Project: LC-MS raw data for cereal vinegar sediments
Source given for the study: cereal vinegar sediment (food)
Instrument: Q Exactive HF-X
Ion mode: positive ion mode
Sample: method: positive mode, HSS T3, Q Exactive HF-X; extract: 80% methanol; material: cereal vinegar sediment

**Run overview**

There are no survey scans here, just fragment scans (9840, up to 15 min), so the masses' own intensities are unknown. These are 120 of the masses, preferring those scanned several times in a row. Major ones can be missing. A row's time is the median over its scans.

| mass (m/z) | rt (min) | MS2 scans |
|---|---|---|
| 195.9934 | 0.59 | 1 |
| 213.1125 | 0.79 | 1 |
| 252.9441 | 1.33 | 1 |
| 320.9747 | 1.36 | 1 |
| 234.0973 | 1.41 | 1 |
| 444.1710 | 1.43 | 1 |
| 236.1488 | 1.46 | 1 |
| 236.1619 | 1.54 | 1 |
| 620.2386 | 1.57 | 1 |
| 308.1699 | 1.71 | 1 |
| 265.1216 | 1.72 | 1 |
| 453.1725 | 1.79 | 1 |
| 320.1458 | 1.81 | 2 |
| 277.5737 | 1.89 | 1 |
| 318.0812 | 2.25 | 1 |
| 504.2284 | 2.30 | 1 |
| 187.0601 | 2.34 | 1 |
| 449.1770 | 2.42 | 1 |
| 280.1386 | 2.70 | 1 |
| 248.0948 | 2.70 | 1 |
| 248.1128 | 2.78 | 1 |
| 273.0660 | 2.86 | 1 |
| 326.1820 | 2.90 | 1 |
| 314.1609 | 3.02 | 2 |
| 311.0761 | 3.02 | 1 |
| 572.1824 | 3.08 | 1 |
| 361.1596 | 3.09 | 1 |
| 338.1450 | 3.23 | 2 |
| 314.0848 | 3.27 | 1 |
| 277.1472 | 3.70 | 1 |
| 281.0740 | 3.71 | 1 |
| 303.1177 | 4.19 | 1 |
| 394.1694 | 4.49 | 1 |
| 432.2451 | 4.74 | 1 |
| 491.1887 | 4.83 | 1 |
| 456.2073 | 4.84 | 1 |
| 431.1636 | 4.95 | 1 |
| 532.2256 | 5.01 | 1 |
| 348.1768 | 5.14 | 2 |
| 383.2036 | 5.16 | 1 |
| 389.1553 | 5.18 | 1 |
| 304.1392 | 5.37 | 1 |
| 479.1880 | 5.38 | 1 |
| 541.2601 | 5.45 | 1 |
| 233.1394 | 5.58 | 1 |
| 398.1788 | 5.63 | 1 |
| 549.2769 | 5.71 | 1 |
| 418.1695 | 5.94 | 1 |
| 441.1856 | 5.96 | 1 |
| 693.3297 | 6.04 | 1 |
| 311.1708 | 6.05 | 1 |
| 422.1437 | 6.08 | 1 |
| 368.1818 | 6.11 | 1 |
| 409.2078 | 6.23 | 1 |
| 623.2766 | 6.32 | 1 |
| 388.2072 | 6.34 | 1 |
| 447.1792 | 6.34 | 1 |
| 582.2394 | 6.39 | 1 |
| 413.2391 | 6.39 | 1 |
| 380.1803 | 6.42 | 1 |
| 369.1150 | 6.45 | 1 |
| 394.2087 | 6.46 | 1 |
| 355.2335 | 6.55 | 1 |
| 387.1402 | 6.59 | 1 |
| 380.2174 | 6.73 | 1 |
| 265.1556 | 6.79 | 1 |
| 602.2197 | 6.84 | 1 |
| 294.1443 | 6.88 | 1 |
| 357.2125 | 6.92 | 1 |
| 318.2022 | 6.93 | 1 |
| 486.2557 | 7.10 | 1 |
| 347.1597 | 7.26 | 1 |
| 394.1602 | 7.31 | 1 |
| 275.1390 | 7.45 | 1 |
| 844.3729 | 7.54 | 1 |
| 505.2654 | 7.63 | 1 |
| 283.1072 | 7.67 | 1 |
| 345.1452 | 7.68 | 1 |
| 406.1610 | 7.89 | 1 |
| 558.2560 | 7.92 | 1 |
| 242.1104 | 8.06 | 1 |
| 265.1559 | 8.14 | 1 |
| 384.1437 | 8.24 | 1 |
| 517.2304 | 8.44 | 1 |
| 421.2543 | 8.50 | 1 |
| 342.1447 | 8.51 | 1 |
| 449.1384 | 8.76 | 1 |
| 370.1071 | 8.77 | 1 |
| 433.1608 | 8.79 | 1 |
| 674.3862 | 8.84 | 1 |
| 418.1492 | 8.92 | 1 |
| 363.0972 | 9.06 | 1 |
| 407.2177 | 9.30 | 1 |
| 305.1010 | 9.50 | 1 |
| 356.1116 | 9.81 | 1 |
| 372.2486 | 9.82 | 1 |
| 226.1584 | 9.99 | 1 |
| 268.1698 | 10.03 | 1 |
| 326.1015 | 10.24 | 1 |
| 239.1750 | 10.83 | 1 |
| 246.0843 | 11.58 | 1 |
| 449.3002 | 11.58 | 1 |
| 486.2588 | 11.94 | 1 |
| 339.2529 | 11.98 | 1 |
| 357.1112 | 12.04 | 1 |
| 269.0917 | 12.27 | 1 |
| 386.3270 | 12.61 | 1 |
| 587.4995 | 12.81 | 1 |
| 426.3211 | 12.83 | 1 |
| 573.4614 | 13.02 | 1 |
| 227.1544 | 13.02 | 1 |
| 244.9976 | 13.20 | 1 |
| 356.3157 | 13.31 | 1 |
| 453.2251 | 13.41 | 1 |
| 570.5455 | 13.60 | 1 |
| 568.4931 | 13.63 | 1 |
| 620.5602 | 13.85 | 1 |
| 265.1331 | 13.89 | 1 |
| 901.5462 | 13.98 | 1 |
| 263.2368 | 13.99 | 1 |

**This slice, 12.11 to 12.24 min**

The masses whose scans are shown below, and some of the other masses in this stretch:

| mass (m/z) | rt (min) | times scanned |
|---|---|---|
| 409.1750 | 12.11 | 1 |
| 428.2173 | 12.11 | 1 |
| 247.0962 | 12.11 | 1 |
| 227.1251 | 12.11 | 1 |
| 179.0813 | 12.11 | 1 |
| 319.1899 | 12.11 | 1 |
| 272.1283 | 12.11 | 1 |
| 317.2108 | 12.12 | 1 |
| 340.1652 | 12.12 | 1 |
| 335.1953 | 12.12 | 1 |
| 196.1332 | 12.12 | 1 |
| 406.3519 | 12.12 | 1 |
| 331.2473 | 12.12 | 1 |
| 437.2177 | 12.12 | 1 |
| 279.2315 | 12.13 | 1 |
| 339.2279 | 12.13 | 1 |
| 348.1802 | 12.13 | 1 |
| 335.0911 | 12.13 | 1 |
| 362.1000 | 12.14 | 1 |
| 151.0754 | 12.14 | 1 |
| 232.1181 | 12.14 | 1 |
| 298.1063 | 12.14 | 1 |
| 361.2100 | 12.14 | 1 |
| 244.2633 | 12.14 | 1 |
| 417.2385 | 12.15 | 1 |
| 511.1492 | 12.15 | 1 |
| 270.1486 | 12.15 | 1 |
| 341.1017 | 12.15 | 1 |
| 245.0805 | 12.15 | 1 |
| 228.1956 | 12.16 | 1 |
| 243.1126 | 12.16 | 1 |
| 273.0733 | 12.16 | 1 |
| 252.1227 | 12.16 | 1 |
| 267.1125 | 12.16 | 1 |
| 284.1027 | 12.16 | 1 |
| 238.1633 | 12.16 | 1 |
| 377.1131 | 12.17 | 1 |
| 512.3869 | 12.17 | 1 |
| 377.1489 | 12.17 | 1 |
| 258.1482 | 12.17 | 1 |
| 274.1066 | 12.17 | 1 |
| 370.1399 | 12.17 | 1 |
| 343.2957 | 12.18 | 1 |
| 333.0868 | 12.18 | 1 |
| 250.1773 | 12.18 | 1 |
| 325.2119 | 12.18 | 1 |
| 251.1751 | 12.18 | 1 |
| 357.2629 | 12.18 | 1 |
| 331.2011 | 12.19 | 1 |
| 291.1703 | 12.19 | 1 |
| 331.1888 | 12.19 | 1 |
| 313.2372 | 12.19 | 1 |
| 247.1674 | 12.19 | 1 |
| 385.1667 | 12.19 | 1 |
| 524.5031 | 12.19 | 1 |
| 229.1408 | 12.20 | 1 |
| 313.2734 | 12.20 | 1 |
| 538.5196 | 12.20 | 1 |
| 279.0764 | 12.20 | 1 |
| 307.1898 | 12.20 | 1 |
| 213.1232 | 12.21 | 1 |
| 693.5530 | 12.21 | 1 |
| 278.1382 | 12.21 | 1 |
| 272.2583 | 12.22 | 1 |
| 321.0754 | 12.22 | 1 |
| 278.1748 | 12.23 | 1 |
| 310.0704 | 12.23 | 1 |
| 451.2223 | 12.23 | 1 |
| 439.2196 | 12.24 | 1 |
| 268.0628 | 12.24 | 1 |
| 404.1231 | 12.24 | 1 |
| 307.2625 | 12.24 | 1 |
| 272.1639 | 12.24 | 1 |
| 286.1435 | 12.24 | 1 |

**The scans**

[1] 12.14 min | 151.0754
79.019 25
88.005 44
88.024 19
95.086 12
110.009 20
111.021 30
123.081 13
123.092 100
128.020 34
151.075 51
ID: Ion C9H11O2+, likely [M+H]+ of C9H10O2; structure open.

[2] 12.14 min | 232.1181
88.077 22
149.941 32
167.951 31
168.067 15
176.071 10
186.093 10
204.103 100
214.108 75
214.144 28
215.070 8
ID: Ion formula C10H18NO5+; adduct and structure open.

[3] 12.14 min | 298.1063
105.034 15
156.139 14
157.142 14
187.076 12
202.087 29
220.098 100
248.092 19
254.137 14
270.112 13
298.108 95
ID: Losses from the precursor: CO to 270.112. Candidate ion formulas, none certain: C17H16NO4+, score 0.61. The first would be C17H15NO4 as [M+H]+. Assuming C17H16NO4+: fragment formulas: 248.092 C13H14NO4+, 202.087 C12H12NO2+, 187.076 C12H11O2+, 105.034 C7H5O+. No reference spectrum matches.

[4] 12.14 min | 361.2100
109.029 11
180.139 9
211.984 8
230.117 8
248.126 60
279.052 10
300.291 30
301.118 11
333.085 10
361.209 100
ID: Low-mass fragments fit 109.029 C6H5O2+. Formula: undetermined. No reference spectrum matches.

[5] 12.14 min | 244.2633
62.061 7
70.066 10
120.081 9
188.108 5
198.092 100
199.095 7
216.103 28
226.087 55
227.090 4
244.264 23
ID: Best ion formula, uncertain: C15H34NO+. Much of the strong signal is not assigned to this ion.

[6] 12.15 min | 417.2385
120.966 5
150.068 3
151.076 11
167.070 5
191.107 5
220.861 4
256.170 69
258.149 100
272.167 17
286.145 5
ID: Candidate ion formulas, none certain: C23H33N2O5+, score 0.67. The first would be C23H32N2O5 as [M+H]+. Assuming C23H33N2O5+: fragment formulas: 286.145 C17H20NO3+, 272.167 C17H22NO2+, 258.149 C16H20NO2+, 256.170 C17H22NO+, 191.107 C12H15O2+, 167.070 C9H11O3+, 151.076 C9H11O2+. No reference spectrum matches.

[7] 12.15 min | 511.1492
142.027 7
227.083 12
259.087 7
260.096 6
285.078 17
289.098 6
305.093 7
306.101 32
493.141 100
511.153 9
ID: Losses from the precursor: H2O to 493.141. Candidate ion formulas, none certain: C21H27N4O9S+, score 0.20. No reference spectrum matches.

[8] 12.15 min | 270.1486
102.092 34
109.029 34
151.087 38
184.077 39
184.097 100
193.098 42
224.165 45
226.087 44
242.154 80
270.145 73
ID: Losses from the precursor: CO to 242.154. Low-mass fragments fit 109.029 C6H5O2+, 102.092 C5H12NO+. Formula: undetermined. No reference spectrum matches.

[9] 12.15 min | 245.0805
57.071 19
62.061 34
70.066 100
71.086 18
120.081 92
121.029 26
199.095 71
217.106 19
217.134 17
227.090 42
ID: Low-mass fragments fit 71.086 C5H11+, 70.066 C4H8N+, 62.061 C2H8NO+. Formula: undetermined. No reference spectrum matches.

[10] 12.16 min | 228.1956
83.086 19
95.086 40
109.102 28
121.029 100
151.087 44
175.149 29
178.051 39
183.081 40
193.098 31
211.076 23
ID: Ion formula C13H26NO2+; adduct and structure open.

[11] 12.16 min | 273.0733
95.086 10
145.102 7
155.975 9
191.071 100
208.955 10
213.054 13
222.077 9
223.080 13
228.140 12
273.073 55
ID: Losses from the precursor: C2H4O2 to 213.054. Low-mass fragments fit 145.102 C11H13+, 95.086 C7H11+. Candidate ion formulas, none certain: C13H14NaO5+, score 0.11. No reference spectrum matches.

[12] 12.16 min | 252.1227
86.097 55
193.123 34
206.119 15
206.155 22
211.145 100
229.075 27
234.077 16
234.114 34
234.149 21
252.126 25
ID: Ion C13H18NO4+, likely [M+H]+ of C13H17NO4; structure open.

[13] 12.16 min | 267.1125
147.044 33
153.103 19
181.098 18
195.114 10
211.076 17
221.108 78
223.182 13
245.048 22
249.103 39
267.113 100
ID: Probably not a sample metabolite as such: calcium adduct ion, CaC10H22NO3Na+. Estimated probability 0.52.

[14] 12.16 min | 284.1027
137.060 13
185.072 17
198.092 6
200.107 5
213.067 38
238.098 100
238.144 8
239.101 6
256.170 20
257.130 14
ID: [M+H]+ of C15H13N3O3; a weak lead is 2-(9H-pyrido[3,4-b]indole-3-carbonylamino)propanoic acid, CC(NC(=O)c1cc2c(cn1)[nH]c1ccccc12)C(=O)O or something close to it. Estimated probability 0.51.
Assigned peaks:
137.060 C8H9O2+
185.072 C11H9N2O+ loss of C4H5NO2
198.092 C13H12NO+ loss of C2H2N2O2
200.107 C13H14NO+ loss of C2N2O2
213.067 C12H9N2O2+ loss of C3H5NO
238.098 C14H12N3O+ loss of CH2O2
Candidates for C15H13N3O3 [M+H]+, with the chance of each:
2-(9H-pyrido[3,4-b]indole-3-carbonylamino)propanoic acid, CC(NC(=O)c1cc2c(cn1)[nH]c1ccccc12)C(=O)O: 0.29
not listed: 0.71

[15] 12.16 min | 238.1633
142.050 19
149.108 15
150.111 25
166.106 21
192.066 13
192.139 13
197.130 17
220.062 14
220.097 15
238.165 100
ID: Formula: undetermined. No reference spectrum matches.

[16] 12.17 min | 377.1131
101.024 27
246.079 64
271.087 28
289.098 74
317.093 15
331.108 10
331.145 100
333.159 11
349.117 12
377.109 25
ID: Losses from the precursor: C2H4O2 to 317.093. Low-mass fragments fit 101.024 C4H5O3+. Formula: undetermined. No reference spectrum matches.

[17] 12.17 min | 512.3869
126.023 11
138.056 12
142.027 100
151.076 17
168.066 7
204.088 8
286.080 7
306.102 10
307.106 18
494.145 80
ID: Low-mass fragments fit 168.066 C8H10NO3+, 138.056 C7H8NO2+. Formula: undetermined. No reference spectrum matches.

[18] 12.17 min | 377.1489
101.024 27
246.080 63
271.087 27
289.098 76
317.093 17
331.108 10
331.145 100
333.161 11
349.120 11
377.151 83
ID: Losses from the precursor: C2H4 to 349.120, CO2 to 333.161, CH2O2 to 331.145. Candidate ion formulas, none certain: C22H21N2O4+, score 0.70; C14H25N4O6S+, score 0.17. The first would be C22H20N2O4 as [M+H]+. Assuming C22H21N2O4+: fragment formulas: 349.120 C20H17N2O4+, 333.161 C21H21N2O2+, 331.145 C21H19N2O2+, 317.093 C19H13N2O3+, 289.098 C18H13N2O2+, 271.087 C18H11N2O+, 101.024 C4H5O3+. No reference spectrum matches.

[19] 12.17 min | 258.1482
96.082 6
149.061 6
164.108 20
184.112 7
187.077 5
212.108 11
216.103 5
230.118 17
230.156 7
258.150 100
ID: Ion C16H20NO2+, likely [M+H]+ of C16H19NO2; structure open. Estimated probability 0.76.
Assigned peaks:
96.082 C6H10N+
149.061 C9H9O2+
164.108 C10H14NO+ loss of C6H6O
184.112 C13H14N+ loss of C3H6O2
187.077 C12H11O2+ loss of C4H9N
212.108 C14H14NO+ loss of C2H6O
216.103 C13H14NO2+ loss of C3H6
230.118 C14H16NO2+ loss of C2H4
230.156 C15H20NO+ loss of CO
258.150 C16H20NO2+ (precursor)

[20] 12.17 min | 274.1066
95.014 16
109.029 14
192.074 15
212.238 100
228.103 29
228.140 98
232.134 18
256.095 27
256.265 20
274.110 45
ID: Best ion formula, uncertain: C15H16NO4+. Another ion of the same compound would help confirm this.

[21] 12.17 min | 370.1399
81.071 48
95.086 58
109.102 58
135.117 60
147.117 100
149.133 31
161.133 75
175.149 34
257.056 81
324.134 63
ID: Formula C19H19N3O5 ([M+H]+), rings plus double bonds: 12. No structure assigned.
Assigned peaks:
81.071 C6H9+
95.086 C7H11+
109.102 C8H13+
135.117 C10H15+
147.117 C11H15+
257.056 C13H9N2O4+

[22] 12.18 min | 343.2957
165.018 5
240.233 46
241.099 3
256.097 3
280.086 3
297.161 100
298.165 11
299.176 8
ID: Ion formula C19H39N2O3+; adduct and structure open.

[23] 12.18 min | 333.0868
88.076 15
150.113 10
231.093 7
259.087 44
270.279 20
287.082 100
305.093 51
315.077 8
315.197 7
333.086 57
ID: Level 4: C19H13N2O4+.
Assigned peaks:
231.093 C16H11N2+
259.087 C17H11N2O+ loss of C2H2O3
287.082 C18H11N2O2+ loss of CH2O2
305.093 C18H13N2O3+ loss of CO
333.086 C19H13N2O4+ (precursor)

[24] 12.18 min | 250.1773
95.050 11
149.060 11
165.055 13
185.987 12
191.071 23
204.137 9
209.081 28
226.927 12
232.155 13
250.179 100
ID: Ion formula C13H25NNaO2+; adduct and structure open. Another ion of the same compound would help confirm this.

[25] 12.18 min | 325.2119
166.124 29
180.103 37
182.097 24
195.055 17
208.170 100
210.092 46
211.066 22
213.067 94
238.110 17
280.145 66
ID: Low-mass fragments fit 166.124 C10H16NO+. Formula: undetermined. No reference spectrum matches.

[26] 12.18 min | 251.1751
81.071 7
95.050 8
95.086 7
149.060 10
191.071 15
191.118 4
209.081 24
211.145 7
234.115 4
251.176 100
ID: Low-mass fragments fit 95.086 C7H11+, 95.050 C6H7O+, 81.071 C6H9+. Formula: undetermined. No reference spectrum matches.

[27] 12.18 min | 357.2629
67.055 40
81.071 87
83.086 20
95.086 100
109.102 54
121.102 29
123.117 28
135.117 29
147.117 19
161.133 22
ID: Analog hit: FA 18:1;O2 | [M+H]+ | delta +42.0106 | +C2H2O. Formula C20H36O5, [M+H]+. The formula is firmer than the structure.
Assigned peaks:
67.055 C5H7+
81.071 C6H9+
83.086 C6H11+
95.086 C7H11+
109.102 C8H13+
121.102 C9H13+
123.117 C9H15+
135.117 C10H15+
147.117 C11H15+

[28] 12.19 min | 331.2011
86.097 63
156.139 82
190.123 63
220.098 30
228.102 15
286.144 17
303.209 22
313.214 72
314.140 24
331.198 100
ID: Losses from the precursor: CO to 303.209, C2H7N to 286.144. Low-mass fragments fit 156.139 C9H18NO+, 86.097 C5H12N+. Formula: undetermined. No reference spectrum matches.

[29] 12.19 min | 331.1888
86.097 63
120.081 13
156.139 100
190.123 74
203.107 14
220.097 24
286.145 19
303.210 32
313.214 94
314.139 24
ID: Low-mass fragments fit 156.139 C9H18NO+, 120.081 C8H10N+, 86.097 C5H12N+. Formula: undetermined. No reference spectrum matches.

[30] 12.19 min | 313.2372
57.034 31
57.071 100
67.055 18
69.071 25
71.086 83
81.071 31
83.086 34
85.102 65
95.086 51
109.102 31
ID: Ion formula C18H33O4+; adduct and structure open. Estimated probability 0.95.
Assigned peaks:
57.034 C3H5O+
57.071 C4H9+
67.055 C5H7+
69.071 C5H9+
71.086 C5H11+
81.071 C6H9+
83.086 C6H11+
85.102 C6H13+
95.086 C7H11+
109.102 C8H13+

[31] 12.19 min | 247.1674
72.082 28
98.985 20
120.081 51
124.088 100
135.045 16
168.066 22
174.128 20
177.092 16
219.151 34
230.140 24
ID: The ion at 124.088 would be the monomer if this is a proton-bound dimer. Low-mass fragments fit 174.128 C12H16N+, 124.088 C6H10N3+, 72.082 C4H10N+. Formula: undetermined. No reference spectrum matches.

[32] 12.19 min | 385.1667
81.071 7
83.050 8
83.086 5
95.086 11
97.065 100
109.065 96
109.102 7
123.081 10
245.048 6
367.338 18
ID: Low-mass fragments fit 123.081 C8H11O+, 109.102 C8H13+, 109.065 C7H9O+, 97.065 C6H9O+, 95.086 C7H11+, 83.086 C6H11+, 83.050 C5H7O+, 81.071 C6H9+. Candidate ion formulas, none certain: C22H26ClN2O2+, score 0.08. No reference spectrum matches. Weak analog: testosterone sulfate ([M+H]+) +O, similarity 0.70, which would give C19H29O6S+.

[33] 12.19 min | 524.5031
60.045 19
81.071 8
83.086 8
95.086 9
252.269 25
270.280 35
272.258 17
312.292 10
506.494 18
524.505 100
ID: Probably Cer 33:0;O3, C33H67NO4, as [M+H-H2O]+. Estimated probability 0.76.
Assigned peaks:
60.045 C2H6NO+
81.071 C6H9+
83.086 C6H11+
95.086 C7H11+
252.269 C17H34N+
270.280 C17H36NO+
312.292 C19H38NO2+
506.494 C33H64NO2+ loss of H2O
524.505 C33H66NO3+ (precursor)

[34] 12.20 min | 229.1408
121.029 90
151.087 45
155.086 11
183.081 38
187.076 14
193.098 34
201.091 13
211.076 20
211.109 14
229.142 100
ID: Formula: undetermined. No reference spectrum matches.

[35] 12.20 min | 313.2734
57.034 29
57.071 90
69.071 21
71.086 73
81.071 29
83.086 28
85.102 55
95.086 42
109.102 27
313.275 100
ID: Probably MG 16:0, C19H38O4, as [M+H-H2O]+. Estimated probability 0.82.
Assigned peaks:
57.034 C3H5O+
57.071 C4H9+
69.071 C5H9+
71.086 C5H11+
81.071 C6H9+
83.086 C6H11+
85.102 C6H13+
95.086 C7H11+
109.102 C8H13+
313.275 C19H37O3+ (precursor)

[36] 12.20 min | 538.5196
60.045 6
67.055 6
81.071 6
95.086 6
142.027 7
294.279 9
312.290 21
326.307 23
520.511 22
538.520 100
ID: Ion formula C34H68NO3+; adduct and structure open. Estimated probability 1.00.
Assigned peaks:
60.045 C2H6NO+
67.055 C5H7+
81.071 C6H9+
95.086 C7H11+
312.290 C19H38NO2+
326.307 C20H40NO2+
520.511 C34H66NO2+ loss of H2O
538.520 C34H68NO3+ (precursor)

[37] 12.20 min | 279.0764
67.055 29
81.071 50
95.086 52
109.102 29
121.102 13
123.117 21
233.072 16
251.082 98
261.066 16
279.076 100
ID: Losses from the precursor: H2O to 261.066, CO to 251.082, CH2O2 to 233.072. Low-mass fragments fit 95.086 C7H11+, 81.071 C6H9+, 67.055 C5H7+. Formula: undetermined. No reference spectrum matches.

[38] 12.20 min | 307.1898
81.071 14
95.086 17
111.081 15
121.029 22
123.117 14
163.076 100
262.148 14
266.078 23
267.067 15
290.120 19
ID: A weak lead: FA 18:5;O2, C18H26O4, [M+H]+. Estimated probability 0.54.
Assigned peaks:
81.071 C6H9+
95.086 C7H11+
111.081 C7H11O+
121.029 C7H5O2+
123.117 C9H15+
163.076 C10H11O2+

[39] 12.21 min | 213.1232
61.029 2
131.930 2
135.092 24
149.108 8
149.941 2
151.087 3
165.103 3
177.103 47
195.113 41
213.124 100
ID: Ion formula C10H17N2O3+; adduct and structure open. Estimated probability 1.00. Likely class: Diazines.
Assigned peaks:
61.029 C2H5O2+
135.092 C8H11N2+ loss of C2H6O3
149.108 C9H13N2+ loss of CH2O2 + H2O
151.087 C8H11N2O+ loss of C2H6O2
165.103 C9H13N2O+ loss of CH4O2
177.103 C10H13N2O+ loss of 2 H2O
195.113 C10H15N2O2+ loss of H2O
213.124 C10H17N2O3+ (precursor)

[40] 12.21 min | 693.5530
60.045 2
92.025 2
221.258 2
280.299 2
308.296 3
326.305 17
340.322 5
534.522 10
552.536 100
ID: Ion C37H78N2O7P+, likely [M+H]+ of C37H77N2O7P; structure open. Estimated probability 0.93. Likely class: Organic phosphoric acids and derivatives.
Assigned peaks:
340.322 C21H42NO2+
552.536 C35H70NO3+

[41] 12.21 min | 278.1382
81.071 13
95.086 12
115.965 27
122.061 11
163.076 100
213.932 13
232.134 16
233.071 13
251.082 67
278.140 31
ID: Ion C15H20NO4+, likely [M+H]+ of C15H19NO4; structure open. Estimated probability 0.83.
Assigned peaks:
81.071 C6H9+
95.086 C7H11+
122.061 C7H8NO+
163.076 C10H11O2+
232.134 C14H18NO2+ loss of CH2O2
278.140 C15H20NO4+ (precursor)

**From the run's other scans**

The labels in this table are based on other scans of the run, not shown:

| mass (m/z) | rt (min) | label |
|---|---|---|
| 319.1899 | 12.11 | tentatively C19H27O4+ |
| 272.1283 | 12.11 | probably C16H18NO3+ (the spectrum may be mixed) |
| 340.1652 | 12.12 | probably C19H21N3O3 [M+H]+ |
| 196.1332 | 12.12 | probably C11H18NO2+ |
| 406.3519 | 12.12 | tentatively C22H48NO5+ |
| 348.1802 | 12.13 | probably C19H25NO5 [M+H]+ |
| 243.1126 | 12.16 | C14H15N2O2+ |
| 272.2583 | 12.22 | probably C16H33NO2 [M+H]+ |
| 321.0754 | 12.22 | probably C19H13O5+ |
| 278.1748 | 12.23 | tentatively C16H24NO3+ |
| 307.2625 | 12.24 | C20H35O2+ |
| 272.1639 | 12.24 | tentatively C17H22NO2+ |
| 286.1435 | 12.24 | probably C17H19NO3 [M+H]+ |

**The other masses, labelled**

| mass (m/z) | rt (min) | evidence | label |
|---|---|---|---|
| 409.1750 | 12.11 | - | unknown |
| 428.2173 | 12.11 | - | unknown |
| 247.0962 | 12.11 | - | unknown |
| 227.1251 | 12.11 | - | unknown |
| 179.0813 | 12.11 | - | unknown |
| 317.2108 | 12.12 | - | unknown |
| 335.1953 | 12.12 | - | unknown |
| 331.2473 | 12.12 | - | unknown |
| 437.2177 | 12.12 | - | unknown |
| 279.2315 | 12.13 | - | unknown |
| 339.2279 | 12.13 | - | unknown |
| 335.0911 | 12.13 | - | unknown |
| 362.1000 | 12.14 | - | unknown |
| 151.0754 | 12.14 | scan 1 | probably C9H10O2 [M+H]+ |
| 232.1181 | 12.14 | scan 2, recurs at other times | probably C10H18NO5+ (perhaps background, or a peak's tail) |
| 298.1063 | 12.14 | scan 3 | unknown |
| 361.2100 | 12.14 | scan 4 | unknown |
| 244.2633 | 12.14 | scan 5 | tentatively C15H34NO+ (the spectrum may be mixed) |
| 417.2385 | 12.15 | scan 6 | unknown |
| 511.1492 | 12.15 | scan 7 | unknown |
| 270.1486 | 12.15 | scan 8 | unknown |
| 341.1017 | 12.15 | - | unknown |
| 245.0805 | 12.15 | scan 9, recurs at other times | unknown (perhaps background, or a peak's tail) |
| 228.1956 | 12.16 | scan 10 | probably C13H26NO2+ |
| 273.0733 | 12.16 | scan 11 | unknown |
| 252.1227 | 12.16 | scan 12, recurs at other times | probably C13H17NO4 [M+H]+ (perhaps background, or a peak's tail) |
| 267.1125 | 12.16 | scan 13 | probably a calcium adduct ion |
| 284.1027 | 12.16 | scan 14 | tentatively 2-(9H-pyrido[3,4-b]indole-3-carbonylamino)propanoic acid or an isomer, C15H13N3O3 [M+H]+ |
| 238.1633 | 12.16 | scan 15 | unknown |
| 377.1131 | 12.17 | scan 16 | unknown |
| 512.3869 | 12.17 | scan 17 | unknown |
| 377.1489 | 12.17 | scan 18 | unknown |
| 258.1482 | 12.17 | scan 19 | probably C16H19NO2 [M+H]+ |
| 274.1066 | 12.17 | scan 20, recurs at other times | tentatively C15H16NO4+ (perhaps background, or a peak's tail) |
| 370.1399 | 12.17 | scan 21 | probably C19H19N3O5 [M+H]+ |
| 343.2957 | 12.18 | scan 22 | probably C19H39N2O3+ |
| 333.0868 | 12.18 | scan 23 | C19H13N2O4+ |
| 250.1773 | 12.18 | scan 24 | probably C13H25NNaO2+ |
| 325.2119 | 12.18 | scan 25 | unknown |
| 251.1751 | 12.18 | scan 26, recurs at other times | unknown (perhaps background, or a peak's tail) |
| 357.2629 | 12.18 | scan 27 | probably C20H36O5 [M+H]+ |
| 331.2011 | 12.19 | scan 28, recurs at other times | unknown (perhaps background, or a peak's tail) |
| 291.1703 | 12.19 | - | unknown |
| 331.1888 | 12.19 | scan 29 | unknown |
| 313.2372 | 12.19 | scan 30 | C18H33O4+ |
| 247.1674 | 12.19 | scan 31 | unknown |
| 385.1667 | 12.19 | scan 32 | unknown |
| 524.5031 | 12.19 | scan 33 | likely Cer 33:0;O3, C33H67NO4 [M+H-H2O]+ |
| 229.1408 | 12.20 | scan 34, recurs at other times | unknown (perhaps background, or a peak's tail) |
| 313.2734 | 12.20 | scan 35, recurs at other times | likely MG 16:0, C19H38O4 [M+H-H2O]+ (perhaps background, or a peak's tail) |
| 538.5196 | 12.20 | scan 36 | C34H68NO3+ |
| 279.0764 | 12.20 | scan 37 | unknown |
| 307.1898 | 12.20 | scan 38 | tentatively FA 18:5;O2, C18H26O4 [M+H]+ |
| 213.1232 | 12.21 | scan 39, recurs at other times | C10H17N2O3+ (perhaps background, or a peak's tail) |
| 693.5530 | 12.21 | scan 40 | probably C37H77N2O7P [M+H]+ |
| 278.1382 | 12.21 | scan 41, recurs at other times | probably C15H19NO4 [M+H]+ (perhaps background, or a peak's tail) |
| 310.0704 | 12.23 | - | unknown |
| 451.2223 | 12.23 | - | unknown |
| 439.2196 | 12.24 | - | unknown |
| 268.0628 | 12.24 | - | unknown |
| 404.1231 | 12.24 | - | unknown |